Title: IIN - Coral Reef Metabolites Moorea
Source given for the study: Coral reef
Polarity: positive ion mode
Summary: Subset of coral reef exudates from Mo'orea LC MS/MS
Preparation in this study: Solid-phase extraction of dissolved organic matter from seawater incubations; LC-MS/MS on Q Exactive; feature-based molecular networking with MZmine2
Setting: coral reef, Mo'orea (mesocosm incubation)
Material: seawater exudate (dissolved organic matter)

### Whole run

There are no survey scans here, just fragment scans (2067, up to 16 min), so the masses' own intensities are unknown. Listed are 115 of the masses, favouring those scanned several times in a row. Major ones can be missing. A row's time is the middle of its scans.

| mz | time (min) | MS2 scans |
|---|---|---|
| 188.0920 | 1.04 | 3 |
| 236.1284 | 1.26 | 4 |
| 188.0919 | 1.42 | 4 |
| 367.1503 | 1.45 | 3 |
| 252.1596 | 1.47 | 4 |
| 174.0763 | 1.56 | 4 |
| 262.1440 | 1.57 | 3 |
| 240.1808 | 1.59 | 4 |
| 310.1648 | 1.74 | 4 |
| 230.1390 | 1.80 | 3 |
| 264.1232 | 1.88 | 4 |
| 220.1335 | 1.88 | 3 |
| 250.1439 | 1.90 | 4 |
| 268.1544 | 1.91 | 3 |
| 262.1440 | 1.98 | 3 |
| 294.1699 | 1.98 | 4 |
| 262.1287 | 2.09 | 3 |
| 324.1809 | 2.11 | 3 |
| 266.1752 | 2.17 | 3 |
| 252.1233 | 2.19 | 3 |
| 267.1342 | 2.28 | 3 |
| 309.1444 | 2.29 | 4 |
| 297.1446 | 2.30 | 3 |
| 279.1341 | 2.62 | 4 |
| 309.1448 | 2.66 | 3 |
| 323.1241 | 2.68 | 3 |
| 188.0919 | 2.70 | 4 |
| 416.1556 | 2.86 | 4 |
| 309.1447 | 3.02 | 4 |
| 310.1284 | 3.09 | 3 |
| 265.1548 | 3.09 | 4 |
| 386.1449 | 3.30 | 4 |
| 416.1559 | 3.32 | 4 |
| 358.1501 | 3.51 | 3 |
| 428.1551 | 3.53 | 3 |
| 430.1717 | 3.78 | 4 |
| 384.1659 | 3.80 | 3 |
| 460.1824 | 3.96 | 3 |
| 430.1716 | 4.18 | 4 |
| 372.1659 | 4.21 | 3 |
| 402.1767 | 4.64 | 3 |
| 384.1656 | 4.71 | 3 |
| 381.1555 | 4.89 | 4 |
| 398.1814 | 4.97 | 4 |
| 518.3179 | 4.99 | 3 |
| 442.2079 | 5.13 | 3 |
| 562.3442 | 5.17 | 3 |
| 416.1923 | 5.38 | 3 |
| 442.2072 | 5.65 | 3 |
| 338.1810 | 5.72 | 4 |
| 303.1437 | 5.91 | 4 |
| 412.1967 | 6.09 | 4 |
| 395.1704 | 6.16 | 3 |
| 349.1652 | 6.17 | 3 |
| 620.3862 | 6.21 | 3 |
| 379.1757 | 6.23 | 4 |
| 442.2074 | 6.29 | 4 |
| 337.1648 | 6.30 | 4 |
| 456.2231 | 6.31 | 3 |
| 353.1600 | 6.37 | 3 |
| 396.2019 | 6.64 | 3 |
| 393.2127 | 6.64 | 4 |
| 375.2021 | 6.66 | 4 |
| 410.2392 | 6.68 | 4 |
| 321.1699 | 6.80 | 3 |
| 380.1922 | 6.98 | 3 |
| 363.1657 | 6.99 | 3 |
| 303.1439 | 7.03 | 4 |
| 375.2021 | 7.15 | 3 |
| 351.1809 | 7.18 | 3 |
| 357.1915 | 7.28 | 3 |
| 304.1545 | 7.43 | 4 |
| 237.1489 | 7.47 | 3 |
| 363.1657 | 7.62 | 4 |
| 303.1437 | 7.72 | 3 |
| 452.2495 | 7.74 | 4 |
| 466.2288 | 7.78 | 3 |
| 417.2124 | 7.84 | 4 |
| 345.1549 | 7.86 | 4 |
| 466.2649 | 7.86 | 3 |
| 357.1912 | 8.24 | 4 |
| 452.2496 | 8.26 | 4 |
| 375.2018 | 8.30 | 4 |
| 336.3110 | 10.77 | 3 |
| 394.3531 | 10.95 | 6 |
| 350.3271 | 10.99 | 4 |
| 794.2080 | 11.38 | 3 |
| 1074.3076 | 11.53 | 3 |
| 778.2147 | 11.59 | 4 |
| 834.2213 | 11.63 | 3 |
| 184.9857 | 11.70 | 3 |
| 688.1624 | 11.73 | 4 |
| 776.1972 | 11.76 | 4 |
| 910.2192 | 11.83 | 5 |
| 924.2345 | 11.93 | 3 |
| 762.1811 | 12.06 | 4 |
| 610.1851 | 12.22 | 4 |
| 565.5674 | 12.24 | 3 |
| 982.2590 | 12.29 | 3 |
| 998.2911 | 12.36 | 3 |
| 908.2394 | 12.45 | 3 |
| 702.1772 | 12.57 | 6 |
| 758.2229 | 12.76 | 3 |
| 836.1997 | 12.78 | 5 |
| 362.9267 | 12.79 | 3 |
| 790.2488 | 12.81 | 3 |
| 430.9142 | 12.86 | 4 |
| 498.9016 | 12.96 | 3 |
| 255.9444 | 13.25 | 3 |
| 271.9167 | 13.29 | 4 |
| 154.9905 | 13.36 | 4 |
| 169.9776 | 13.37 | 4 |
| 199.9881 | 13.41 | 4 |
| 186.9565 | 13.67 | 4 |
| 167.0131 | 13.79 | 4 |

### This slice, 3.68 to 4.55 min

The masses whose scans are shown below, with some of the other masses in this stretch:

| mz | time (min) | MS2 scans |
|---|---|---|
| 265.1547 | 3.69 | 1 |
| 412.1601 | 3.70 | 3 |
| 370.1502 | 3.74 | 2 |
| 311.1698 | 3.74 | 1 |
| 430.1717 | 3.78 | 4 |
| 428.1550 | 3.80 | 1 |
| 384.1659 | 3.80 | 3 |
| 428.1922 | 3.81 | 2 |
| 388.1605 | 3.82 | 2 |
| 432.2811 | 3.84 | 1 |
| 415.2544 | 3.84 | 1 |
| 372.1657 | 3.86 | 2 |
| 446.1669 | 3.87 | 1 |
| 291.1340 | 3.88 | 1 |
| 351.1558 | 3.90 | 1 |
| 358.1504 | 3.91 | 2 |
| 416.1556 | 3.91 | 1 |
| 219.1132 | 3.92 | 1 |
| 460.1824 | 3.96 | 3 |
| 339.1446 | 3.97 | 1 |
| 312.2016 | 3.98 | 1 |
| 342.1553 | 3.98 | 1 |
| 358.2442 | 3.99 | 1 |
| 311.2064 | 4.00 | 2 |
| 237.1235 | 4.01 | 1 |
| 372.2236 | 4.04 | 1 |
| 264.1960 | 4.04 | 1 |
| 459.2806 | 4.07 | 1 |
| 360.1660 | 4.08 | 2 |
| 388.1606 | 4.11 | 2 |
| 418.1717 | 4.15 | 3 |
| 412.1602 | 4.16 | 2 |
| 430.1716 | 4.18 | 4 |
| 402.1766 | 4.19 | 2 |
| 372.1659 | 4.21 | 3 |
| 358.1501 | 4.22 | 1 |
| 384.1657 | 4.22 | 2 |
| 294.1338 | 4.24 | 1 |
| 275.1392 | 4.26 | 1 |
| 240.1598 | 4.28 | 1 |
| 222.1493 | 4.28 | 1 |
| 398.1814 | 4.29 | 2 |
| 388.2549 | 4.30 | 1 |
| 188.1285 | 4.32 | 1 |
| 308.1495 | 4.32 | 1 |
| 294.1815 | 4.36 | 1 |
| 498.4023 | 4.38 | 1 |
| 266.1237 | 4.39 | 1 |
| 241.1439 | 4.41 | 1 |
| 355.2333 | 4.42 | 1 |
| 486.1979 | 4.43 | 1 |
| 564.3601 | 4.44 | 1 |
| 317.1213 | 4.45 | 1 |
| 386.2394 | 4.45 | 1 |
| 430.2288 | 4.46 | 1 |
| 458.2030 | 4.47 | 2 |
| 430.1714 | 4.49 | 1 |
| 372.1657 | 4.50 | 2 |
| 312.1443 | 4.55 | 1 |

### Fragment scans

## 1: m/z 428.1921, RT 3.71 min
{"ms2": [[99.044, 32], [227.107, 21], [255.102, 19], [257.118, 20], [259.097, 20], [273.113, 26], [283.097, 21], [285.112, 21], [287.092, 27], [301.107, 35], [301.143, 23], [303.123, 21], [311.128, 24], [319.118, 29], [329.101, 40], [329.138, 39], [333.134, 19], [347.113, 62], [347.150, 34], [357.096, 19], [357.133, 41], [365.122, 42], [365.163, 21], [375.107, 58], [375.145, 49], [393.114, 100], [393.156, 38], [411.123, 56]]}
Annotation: Ion C20H30NO9+, likely [M+NH4]+ of C20H26O9; structure open. Estimated probability 0.95.
Peaks: m/z 99.044 C5H7O2+; m/z 227.107 C15H15O2+; m/z 283.097 C17H15O4+; m/z 285.112 C17H17O4+; m/z 301.107 C17H17O5+; m/z 301.143 C18H21O4+; m/z 303.123 C17H19O5+; m/z 311.128 C19H19O4+; m/z 319.118 C17H19O6+; m/z 329.101 C18H17O6+; m/z 329.138 C19H21O5+; m/z 333.134 C18H21O6+; m/z 347.113 C18H19O7+; m/z 347.150 C19H23O6+; m/z 357.133 C20H21O6+; m/z 375.145 C20H23O7+

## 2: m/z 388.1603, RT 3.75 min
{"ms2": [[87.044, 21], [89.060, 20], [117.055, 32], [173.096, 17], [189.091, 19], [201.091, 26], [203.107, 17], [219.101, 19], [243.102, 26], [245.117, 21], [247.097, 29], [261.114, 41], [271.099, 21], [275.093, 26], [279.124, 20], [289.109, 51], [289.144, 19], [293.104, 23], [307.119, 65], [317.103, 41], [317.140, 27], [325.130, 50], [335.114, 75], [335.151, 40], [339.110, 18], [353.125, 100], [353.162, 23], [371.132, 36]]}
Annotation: Ion C17H26NO9+, likely [M+NH4]+ of C17H22O9; structure open.

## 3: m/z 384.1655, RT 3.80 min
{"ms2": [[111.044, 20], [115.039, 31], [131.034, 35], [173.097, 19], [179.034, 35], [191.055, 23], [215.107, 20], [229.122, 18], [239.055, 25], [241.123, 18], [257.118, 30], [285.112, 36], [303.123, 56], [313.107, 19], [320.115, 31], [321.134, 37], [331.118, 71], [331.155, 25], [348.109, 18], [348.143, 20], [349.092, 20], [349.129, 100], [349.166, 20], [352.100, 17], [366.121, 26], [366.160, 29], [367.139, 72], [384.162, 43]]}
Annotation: Ion C18H26NO8+, likely [M+NH4]+ of C18H22O8; structure open. Estimated probability 0.94.
Peaks: m/z 111.044 C6H7O2+; m/z 115.039 C5H7O3+; m/z 131.034 C5H7O4+; m/z 173.097 C12H13O+; m/z 179.034 C9H7O4+; m/z 191.055 C7H11O6+; m/z 215.107 C14H15O2+; m/z 229.122 C15H17O2+; m/z 239.055 C11H11O6+; m/z 241.123 C16H17O2+; m/z 257.118 C16H17O3+; m/z 285.112 C17H17O4+; m/z 303.123 C17H19O5+; m/z 313.107 C18H17O5+; m/z 321.134 C17H21O6+; m/z 331.118 C18H19O6+; m/z 349.129 C18H21O7+; m/z 367.139 C18H23O8+; m/z 384.162 C18H26NO8+ (precursor)

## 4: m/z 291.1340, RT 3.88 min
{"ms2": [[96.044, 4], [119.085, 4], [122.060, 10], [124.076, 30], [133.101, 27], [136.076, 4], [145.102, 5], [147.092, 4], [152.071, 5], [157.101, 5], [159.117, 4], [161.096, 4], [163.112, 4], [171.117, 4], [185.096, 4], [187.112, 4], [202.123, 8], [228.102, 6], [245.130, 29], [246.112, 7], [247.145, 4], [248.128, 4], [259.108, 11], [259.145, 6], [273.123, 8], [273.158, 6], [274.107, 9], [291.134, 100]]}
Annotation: The ion is C15H19N2O4+. Estimated probability 0.99.
Peaks: m/z 96.044 C5H6NO+; m/z 119.085 C9H11+; m/z 122.060 C7H8NO+; m/z 124.076 C7H10NO+; m/z 133.101 C10H13+; m/z 136.076 C8H10NO+; m/z 145.102 C11H13+; m/z 147.092 C9H11N2+; m/z 152.071 C8H10NO2+; m/z 157.101 C12H13+; m/z 159.117 C12H15+; m/z 161.096 C11H13O+; m/z 163.112 C11H15O+; m/z 171.117 C13H15+; m/z 185.096 C13H13O+; m/z 187.112 C13H15O+; m/z 202.123 C13H16NO+; m/z 228.102 C14H14NO2+; m/z 246.112 C14H16NO3+; m/z 247.145 C14H19N2O2+; m/z 248.128 C14H18NO3+; m/z 259.108 C14H15N2O3+; m/z 273.123 C15H17N2O3+; m/z 291.134 C15H19N2O4+ (precursor)

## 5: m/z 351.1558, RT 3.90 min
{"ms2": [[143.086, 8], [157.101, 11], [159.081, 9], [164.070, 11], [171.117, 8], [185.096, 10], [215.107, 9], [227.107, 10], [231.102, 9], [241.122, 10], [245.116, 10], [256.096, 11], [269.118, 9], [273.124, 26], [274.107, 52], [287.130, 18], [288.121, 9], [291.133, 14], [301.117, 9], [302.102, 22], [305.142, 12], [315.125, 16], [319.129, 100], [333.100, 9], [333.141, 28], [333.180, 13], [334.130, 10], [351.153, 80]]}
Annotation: Neutral losses: CH4O to 319.129. Formula candidates: C17H23N2O6+ 0.79. If right, neutral C17H22N2O6, [M+H]+. If C17H23N2O6+: peaks explained: 334.130 C17H20NO6+, 319.129 C16H19N2O5+, 302.102 C16H16NO5+, 274.107 C15H16NO4+, 273.124 C15H17N2O3+, 256.096 C15H14NO3+, 241.122 C16H17O2+, 231.102 C14H15O3+, 227.107 C15H15O2+, 215.107 C14H15O2+, 185.096 C13H13O+, 171.117 C13H15+, 164.070 C9H10NO2+, 159.081 C11H11O+, 157.101 C12H13+, 143.086 C11H11+. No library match.

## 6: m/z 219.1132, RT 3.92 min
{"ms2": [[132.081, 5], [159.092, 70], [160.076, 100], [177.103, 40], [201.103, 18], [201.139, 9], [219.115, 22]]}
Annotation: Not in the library, but it fragments like C5:0 Serotonin (CCCCC(=O)NCCc1c[nH]c2ccc(O)cc12) offset by -42.0470 = -C3H6. 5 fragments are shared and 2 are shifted. So [M+H]+ of C12H14N2O2. The formula is firmer than the structure.
Peaks: m/z 132.081 C9H10N+; m/z 159.092 C10H11N2+; m/z 160.076 C10H10NO+; m/z 177.103 C10H13N2O+; m/z 201.103 C12H13N2O+; m/z 219.115 C12H15N2O2+ (precursor)

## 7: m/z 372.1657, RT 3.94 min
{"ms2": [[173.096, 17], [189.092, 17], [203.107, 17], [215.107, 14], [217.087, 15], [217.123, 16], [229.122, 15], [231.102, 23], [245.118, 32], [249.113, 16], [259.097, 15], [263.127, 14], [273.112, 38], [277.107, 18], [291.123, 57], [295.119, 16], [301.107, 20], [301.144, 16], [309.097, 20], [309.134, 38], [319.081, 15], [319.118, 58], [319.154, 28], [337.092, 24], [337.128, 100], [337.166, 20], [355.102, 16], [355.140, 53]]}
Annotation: The ion is C17H26NO8+. Estimated probability 1.00.
Peaks: m/z 173.096 C12H13O+; m/z 189.092 C12H13O2+; m/z 203.107 C13H15O2+; m/z 215.107 C14H15O2+; m/z 217.123 C14H17O2+; m/z 229.122 C15H17O2+; m/z 231.102 C14H15O3+; m/z 245.118 C15H17O3+; m/z 249.113 C14H17O4+; m/z 259.097 C15H15O4+; m/z 263.127 C15H19O4+; m/z 273.112 C16H17O4+; m/z 277.107 C15H17O5+; m/z 291.123 C16H19O5+; m/z 295.119 C15H19O6+; m/z 301.107 C17H17O5+; m/z 309.097 C15H17O7+; m/z 309.134 C16H21O6+; m/z 319.118 C17H19O6+; m/z 337.128 C17H21O7+; m/z 355.140 C17H23O8+

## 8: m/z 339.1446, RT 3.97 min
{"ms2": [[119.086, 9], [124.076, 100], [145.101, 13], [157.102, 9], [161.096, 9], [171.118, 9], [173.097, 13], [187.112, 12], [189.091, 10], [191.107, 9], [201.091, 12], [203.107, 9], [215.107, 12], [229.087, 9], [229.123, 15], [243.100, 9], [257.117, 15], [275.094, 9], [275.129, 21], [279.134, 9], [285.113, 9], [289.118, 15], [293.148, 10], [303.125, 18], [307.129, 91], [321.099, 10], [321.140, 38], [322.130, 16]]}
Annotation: Neutral losses: CH2O2 + H2O to 275.129. Low-mass fragments fit 145.101 C11H13+, 124.076 C7H10NO+, 119.086 C9H11+. No formula scored well. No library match.

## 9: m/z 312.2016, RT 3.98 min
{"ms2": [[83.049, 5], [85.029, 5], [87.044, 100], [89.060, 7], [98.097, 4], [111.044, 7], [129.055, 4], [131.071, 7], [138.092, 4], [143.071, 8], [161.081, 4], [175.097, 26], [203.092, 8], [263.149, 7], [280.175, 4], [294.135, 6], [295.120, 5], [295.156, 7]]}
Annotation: Ion C13H30NO7+, likely [M+NH4]+ of C13H26O7; structure open. Estimated probability 0.91.
Peaks: m/z 83.049 C5H7O+; m/z 85.029 C4H5O2+; m/z 87.044 C4H7O2+; m/z 89.060 C4H9O2+; m/z 111.044 C6H7O2+; m/z 129.055 C6H9O3+; m/z 131.071 C6H11O3+; m/z 143.071 C7H11O3+; m/z 161.081 C7H13O4+; m/z 263.149 C12H23O6+; m/z 280.175 C12H26NO6+

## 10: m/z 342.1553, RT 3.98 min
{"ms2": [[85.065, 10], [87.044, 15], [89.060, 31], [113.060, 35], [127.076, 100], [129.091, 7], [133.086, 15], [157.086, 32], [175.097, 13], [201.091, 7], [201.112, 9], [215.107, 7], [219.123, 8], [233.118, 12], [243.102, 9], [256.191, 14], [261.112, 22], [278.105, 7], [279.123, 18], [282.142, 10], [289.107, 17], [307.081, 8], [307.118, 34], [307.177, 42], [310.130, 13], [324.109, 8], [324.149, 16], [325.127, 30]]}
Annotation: Ion C16H24NO7+, likely [M+NH4]+ of C16H20O7; structure open. Estimated probability 0.97.
Peaks: m/z 85.065 C5H9O+; m/z 87.044 C4H7O2+; m/z 89.060 C4H9O2+; m/z 113.060 C6H9O2+; m/z 127.076 C7H11O2+; m/z 129.091 C7H13O2+; m/z 133.086 C6H13O3+; m/z 157.086 C8H13O3+; m/z 175.097 C8H15O4+; m/z 201.091 C13H13O2+; m/z 201.112 C10H17O4+; m/z 215.107 C14H15O2+; m/z 219.123 C10H19O5+; m/z 233.118 C14H17O3+; m/z 243.102 C15H15O3+; m/z 261.112 C15H17O4+; m/z 279.123 C15H19O5+; m/z 289.107 C16H17O5+; m/z 307.118 C16H19O6+; m/z 310.130 C15H20NO6+; m/z 325.127 C16H21O7+

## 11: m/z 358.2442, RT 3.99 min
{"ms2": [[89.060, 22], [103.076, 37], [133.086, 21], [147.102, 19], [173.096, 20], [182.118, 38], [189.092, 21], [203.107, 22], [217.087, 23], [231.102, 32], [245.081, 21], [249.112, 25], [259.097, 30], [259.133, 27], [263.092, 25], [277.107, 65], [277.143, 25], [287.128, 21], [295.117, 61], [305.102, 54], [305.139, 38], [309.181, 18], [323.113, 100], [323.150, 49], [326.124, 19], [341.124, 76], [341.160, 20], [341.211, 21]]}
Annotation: The ion is C15H36NO8+. Some main peaks are unassigned, so the spectrum may be mixed.

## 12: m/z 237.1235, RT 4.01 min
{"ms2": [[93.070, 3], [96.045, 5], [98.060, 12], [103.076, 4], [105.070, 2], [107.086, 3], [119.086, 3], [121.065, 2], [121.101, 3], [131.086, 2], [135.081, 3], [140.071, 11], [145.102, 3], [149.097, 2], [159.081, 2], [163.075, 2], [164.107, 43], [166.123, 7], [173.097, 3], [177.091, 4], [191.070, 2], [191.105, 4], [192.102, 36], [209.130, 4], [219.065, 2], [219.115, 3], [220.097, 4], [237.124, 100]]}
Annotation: The ion is C12H17N2O3+. Estimated probability 1.00.
Peaks: m/z 93.070 C7H9+; m/z 96.045 C5H6NO+; m/z 98.060 C5H8NO+; m/z 103.076 C5H11O2+; m/z 105.070 C8H9+; m/z 107.086 C8H11+; m/z 119.086 C9H11+; m/z 121.065 C8H9O+; m/z 121.101 C9H13+; m/z 131.086 C10H11+; m/z 135.081 C9H11O+; m/z 140.071 C7H10NO2+; m/z 145.102 C11H13+; m/z 149.097 C10H13O+; m/z 159.081 C11H11O+; m/z 163.075 C10H11O2+; m/z 164.107 C10H14NO+; m/z 166.123 C10H16NO+; m/z 177.091 C11H13O2+; m/z 191.070 C11H11O3+; m/z 192.102 C11H14NO2+; m/z 220.097 C12H14NO3+; m/z 237.124 C12H17N2O3+ (precursor)

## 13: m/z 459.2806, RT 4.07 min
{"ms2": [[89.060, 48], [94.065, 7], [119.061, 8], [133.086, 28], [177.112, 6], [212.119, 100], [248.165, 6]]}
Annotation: The ion is C20H43O11+.

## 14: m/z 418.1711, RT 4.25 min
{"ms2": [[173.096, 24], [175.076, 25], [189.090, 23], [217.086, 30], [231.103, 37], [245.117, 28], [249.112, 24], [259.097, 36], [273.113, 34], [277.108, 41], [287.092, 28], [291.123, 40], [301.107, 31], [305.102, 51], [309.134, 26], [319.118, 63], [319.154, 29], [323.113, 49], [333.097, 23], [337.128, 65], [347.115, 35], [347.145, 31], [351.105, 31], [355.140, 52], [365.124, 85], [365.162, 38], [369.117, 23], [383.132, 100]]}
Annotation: Ion C18H28NO10+, likely [M+NH4]+ of C18H24O10; structure open. Estimated probability 0.94.
Peaks: m/z 173.096 C12H13O+; m/z 175.076 C11H11O2+; m/z 189.090 C12H13O2+; m/z 217.086 C13H13O3+; m/z 245.117 C15H17O3+; m/z 249.112 C14H17O4+; m/z 259.097 C15H15O4+; m/z 273.113 C16H17O4+; m/z 277.108 C15H17O5+; m/z 287.092 C16H15O5+; m/z 291.123 C16H19O5+; m/z 301.107 C17H17O5+; m/z 305.102 C16H17O6+; m/z 309.134 C16H21O6+; m/z 319.118 C17H19O6+; m/z 323.113 C16H19O7+; m/z 333.097 C17H17O7+; m/z 337.128 C17H21O7+; m/z 355.140 C17H23O8+; m/z 365.124 C18H21O8+

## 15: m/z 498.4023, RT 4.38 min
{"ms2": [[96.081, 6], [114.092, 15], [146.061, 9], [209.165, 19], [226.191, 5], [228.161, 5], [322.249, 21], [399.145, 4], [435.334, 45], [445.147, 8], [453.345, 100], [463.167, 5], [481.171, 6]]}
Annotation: Neutral losses: C2H7N to 453.345. Low-mass fragments fit 114.092 C6H12NO+, 96.081 C6H10N+. No formula scored well. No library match.

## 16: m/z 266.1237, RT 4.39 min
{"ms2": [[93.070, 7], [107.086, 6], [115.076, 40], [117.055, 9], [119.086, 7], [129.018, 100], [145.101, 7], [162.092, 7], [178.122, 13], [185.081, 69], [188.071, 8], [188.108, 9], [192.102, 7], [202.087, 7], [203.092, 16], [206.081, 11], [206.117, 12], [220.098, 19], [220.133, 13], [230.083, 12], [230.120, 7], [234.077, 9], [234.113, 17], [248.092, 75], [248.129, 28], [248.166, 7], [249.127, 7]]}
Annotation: Best ion formula, uncertain: C10H20NO7+. The call may need more than this one scan. Estimated probability 0.59.
Peaks: m/z 93.070 C7H9+; m/z 107.086 C8H11+; m/z 115.076 C6H11O2+; m/z 117.055 C5H9O3+; m/z 119.086 C9H11+; m/z 129.018 C5H5O4+; m/z 185.081 C9H13O4+; m/z 203.092 C9H15O5+

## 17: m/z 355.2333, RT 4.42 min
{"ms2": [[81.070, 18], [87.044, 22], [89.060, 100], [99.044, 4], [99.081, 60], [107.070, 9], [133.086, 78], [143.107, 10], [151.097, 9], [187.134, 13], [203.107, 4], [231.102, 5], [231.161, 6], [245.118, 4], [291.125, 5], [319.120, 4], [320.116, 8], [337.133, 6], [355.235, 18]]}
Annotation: Ion C16H35O8+, likely [M+H]+ of C16H34O8; structure open. Estimated probability 0.97.
Peaks: m/z 81.070 C6H9+; m/z 87.044 C4H7O2+; m/z 89.060 C4H9O2+; m/z 99.044 C5H7O2+; m/z 99.081 C6H11O+; m/z 107.070 C4H11O3+; m/z 133.086 C6H13O3+; m/z 143.107 C8H15O2+; m/z 151.097 C6H15O4+; m/z 187.134 C10H19O3+; m/z 355.235 C16H35O8+ (precursor)

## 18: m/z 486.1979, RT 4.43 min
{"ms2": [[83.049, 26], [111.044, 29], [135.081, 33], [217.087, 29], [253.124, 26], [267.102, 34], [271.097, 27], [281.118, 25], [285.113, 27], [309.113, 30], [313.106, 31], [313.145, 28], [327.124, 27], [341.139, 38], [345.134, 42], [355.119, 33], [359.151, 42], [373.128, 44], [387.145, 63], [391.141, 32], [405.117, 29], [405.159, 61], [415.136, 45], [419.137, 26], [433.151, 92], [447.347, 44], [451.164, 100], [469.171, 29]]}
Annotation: Ion C22H32NO11+, likely [M+NH4]+ of C22H28O11; structure open. Estimated probability 0.94.
Peaks: m/z 83.049 C5H7O+; m/z 111.044 C6H7O2+; m/z 135.081 C9H11O+; m/z 217.087 C13H13O3+; m/z 253.124 C17H17O2+; m/z 267.102 C17H15O3+; m/z 309.113 C19H17O4+; m/z 313.145 C19H21O4+; m/z 327.124 C19H19O5+; m/z 341.139 C20H21O5+; m/z 345.134 C19H21O6+; m/z 355.119 C20H19O6+; m/z 373.128 C20H21O7+; m/z 387.145 C21H23O7+; m/z 391.141 C20H23O8+; m/z 405.117 C20H21O9+; m/z 433.151 C22H25O9+; m/z 469.171 C22H29O11+

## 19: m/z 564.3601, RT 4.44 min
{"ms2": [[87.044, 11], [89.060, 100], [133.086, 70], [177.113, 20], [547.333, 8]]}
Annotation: [M+NH4]+ of dodecaethylene glycol (C24H50O13); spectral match. OCCOCCOCCOCCOCCOCCOCCOCCOCCOCCOCCOCCO.
Peaks: m/z 87.044 C4H7O2+; m/z 89.060 C4H9O2+ (*CCOCCO); m/z 133.086 C6H13O3+ (*CCOCCOCCO); m/z 177.113 C8H17O4+ (*CCOCCOCCOCCO); m/z 547.333 C24H51O13+

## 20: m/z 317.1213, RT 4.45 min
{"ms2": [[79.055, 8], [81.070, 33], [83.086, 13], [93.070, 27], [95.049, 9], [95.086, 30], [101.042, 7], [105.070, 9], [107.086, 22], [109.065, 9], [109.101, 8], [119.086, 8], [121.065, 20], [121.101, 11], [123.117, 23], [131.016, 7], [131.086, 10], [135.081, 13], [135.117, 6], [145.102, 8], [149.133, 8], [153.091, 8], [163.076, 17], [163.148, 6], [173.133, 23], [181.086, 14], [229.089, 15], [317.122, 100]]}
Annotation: Best ion formula, uncertain: C12H22NaO8+. This ion alone may not settle the call. Estimated probability 0.60.
Peaks: m/z 79.055 C6H7+; m/z 81.070 C6H9+; m/z 83.086 C6H11+; m/z 93.070 C7H9+; m/z 95.049 C6H7O+; m/z 95.086 C7H11+; m/z 105.070 C8H9+; m/z 107.086 C8H11+; m/z 109.065 C7H9O+; m/z 109.101 C8H13+; m/z 119.086 C9H11+; m/z 121.065 C8H9O+; m/z 121.101 C9H13+; m/z 123.117 C9H15+; m/z 131.086 C10H11+; m/z 135.081 C9H11O+; m/z 135.117 C10H15+; m/z 145.102 C11H13+; m/z 153.091 C9H13O2+; m/z 163.076 C10H11O2+; m/z 181.086 C10H13O3+; m/z 317.122 C12H22NaO8+ (precursor)

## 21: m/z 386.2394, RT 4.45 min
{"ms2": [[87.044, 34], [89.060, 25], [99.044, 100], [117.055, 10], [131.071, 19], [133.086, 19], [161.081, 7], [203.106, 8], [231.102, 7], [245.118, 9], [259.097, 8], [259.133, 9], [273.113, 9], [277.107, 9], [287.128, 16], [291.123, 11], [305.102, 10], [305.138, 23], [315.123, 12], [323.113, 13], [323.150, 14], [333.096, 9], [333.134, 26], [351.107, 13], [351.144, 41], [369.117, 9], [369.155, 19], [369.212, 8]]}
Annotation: Ion C16H36NO9+, likely [M+NH4]+ of C16H32O9; structure open. Estimated probability 0.97.
Possible structures for C16H32O9 [M+NH4]+ (probability): COC(=O)CCOCCOCCOCCOCCOCCOCCO: 0.10; none of these: 0.90
Peaks: m/z 87.044 C4H7O2+; m/z 89.060 C4H9O2+; m/z 99.044 C5H7O2+; m/z 117.055 C5H9O3+; m/z 131.071 C6H11O3+; m/z 133.086 C6H13O3+; m/z 161.081 C7H13O4+; m/z 203.106 C13H15O2+; m/z 369.212 C16H33O9+

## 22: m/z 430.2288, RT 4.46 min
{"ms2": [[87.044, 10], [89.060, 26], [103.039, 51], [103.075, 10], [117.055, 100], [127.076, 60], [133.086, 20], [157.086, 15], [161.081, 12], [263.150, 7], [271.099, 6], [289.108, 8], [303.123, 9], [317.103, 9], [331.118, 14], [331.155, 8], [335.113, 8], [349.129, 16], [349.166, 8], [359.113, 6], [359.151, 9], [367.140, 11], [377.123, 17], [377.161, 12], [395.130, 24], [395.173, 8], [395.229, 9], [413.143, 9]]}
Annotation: Ion C17H36NO11+, likely [M+NH4]+ of C17H32O11; structure open. Estimated probability 0.97.
Possible structures for C17H32O11 [M+NH4]+ (probability): COC(=O)COCCOCCOCCOCCOCCOCCOCC(=O)O: 0.44; none of these: 0.56
Peaks: m/z 87.044 C4H7O2+; m/z 89.060 C4H9O2+; m/z 103.039 C4H7O3+; m/z 103.075 C5H11O2+; m/z 117.055 C5H9O3+; m/z 127.076 C7H11O2+; m/z 133.086 C6H13O3+; m/z 157.086 C8H13O3+; m/z 161.081 C7H13O4+; m/z 263.150 C12H23O6+

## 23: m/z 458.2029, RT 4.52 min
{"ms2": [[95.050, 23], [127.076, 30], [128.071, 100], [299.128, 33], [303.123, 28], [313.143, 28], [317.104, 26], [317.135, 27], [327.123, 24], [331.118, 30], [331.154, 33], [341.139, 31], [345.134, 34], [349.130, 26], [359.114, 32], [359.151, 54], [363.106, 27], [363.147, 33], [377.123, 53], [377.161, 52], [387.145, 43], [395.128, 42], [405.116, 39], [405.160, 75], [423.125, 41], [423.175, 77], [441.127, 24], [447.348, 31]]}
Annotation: The ion is C21H32NO10+. Estimated probability 0.96.
Peaks: m/z 95.050 C6H7O+; m/z 127.076 C7H11O2+; m/z 299.128 C18H19O4+; m/z 313.143 C19H21O4+; m/z 327.123 C19H19O5+; m/z 331.118 C18H19O6+; m/z 331.154 C19H23O5+; m/z 341.139 C20H21O5+; m/z 345.134 C19H21O6+; m/z 359.114 C19H19O7+; m/z 377.123 C19H21O8+; m/z 377.161 C20H25O7+; m/z 387.145 C21H23O7+

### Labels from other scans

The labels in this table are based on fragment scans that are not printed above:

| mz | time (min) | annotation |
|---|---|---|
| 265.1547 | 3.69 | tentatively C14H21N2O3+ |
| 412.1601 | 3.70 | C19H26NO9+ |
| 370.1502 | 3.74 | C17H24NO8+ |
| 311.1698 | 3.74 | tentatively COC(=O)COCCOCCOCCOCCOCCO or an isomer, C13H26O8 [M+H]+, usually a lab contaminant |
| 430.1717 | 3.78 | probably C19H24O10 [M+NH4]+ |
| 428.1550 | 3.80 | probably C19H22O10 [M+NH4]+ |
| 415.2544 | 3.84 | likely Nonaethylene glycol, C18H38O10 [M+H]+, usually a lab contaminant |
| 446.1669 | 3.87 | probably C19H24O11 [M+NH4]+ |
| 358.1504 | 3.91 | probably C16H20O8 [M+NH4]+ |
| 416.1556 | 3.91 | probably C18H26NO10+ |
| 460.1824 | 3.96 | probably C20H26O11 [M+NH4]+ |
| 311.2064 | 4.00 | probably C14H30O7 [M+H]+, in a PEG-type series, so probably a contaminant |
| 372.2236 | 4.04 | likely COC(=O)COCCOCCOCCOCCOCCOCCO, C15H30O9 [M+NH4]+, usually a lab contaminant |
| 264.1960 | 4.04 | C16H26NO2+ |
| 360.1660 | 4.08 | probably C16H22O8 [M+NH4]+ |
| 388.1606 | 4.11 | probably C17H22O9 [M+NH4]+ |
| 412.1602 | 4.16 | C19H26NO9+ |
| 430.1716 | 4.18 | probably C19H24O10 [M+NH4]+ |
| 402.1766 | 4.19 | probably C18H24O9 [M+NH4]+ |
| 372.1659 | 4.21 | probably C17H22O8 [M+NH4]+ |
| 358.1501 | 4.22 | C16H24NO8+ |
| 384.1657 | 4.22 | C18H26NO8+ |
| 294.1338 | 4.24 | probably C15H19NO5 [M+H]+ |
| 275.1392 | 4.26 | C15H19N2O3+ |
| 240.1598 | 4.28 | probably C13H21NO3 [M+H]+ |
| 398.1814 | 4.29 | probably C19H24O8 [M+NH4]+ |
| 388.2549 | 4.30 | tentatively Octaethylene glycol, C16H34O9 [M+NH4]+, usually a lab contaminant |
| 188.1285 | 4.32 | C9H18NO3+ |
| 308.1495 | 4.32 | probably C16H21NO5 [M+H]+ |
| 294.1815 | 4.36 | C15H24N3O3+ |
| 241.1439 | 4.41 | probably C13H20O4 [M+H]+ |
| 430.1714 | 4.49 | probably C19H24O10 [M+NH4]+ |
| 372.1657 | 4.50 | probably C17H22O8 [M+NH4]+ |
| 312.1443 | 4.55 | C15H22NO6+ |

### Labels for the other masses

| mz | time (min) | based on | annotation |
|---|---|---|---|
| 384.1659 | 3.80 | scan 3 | probably C18H22O8 [M+NH4]+ |
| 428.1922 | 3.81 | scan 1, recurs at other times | probably C20H26O9 [M+NH4]+ (perhaps background, or a peak's tail) |
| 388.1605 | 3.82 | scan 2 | probably C17H22O9 [M+NH4]+ |
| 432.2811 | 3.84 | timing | probably [M+NH4]+ of the molecule that gives 415.2544 (likely Nonaethylene glycol), usually a lab contaminant |
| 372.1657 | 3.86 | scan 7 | C17H26NO8+ |
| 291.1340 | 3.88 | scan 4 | C15H19N2O4+ |
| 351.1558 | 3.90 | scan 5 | unknown |
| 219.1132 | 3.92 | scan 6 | probably C12H14N2O2 [M+H]+ |
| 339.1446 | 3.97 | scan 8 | unknown |
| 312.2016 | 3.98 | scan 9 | probably C13H26O7 [M+NH4]+ |
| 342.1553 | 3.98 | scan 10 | probably C16H20O7 [M+NH4]+ |
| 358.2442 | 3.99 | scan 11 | probably C15H36NO8+ (the spectrum may be mixed) |
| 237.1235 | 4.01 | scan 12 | C12H17N2O3+ |
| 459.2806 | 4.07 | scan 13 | probably C20H43O11+, in a PEG-type series, so probably a contaminant |
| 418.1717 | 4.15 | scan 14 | probably C18H24O10 [M+NH4]+ |
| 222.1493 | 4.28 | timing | probably [M+H-H2O]+ of the molecule that gives 240.1598 (C13H21NO3) |
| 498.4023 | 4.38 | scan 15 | unknown |
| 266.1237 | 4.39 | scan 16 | tentatively C10H20NO7+ |
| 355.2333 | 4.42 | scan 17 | probably C16H34O8 [M+H]+, in a PEG-type series, so probably a contaminant |
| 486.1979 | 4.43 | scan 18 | probably C22H28O11 [M+NH4]+ |
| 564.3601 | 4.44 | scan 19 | putatively dodecaethylene glycol, C24H50O13 [M+NH4]+, usually a lab contaminant |
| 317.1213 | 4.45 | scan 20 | tentatively C12H22NaO8+ |
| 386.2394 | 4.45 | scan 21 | probably C16H32O9 [M+NH4]+, in a PEG-type series, so probably a contaminant |
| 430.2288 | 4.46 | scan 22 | probably C17H32O11 [M+NH4]+ |
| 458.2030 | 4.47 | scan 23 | C21H32NO10+ |

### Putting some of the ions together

- At 3.84 min, 2 masses probably come from one molecule, likely Nonaethylene glycol (C18H38O10), usually a lab contaminant: 415.2544 [M+H]+ and 432.2811 [M+NH4]+.
- At 4.28 min, 2 masses probably come from one molecule, C13H21NO3: 240.1598 [M+H]+ and 222.1493 [M+H-H2O]+.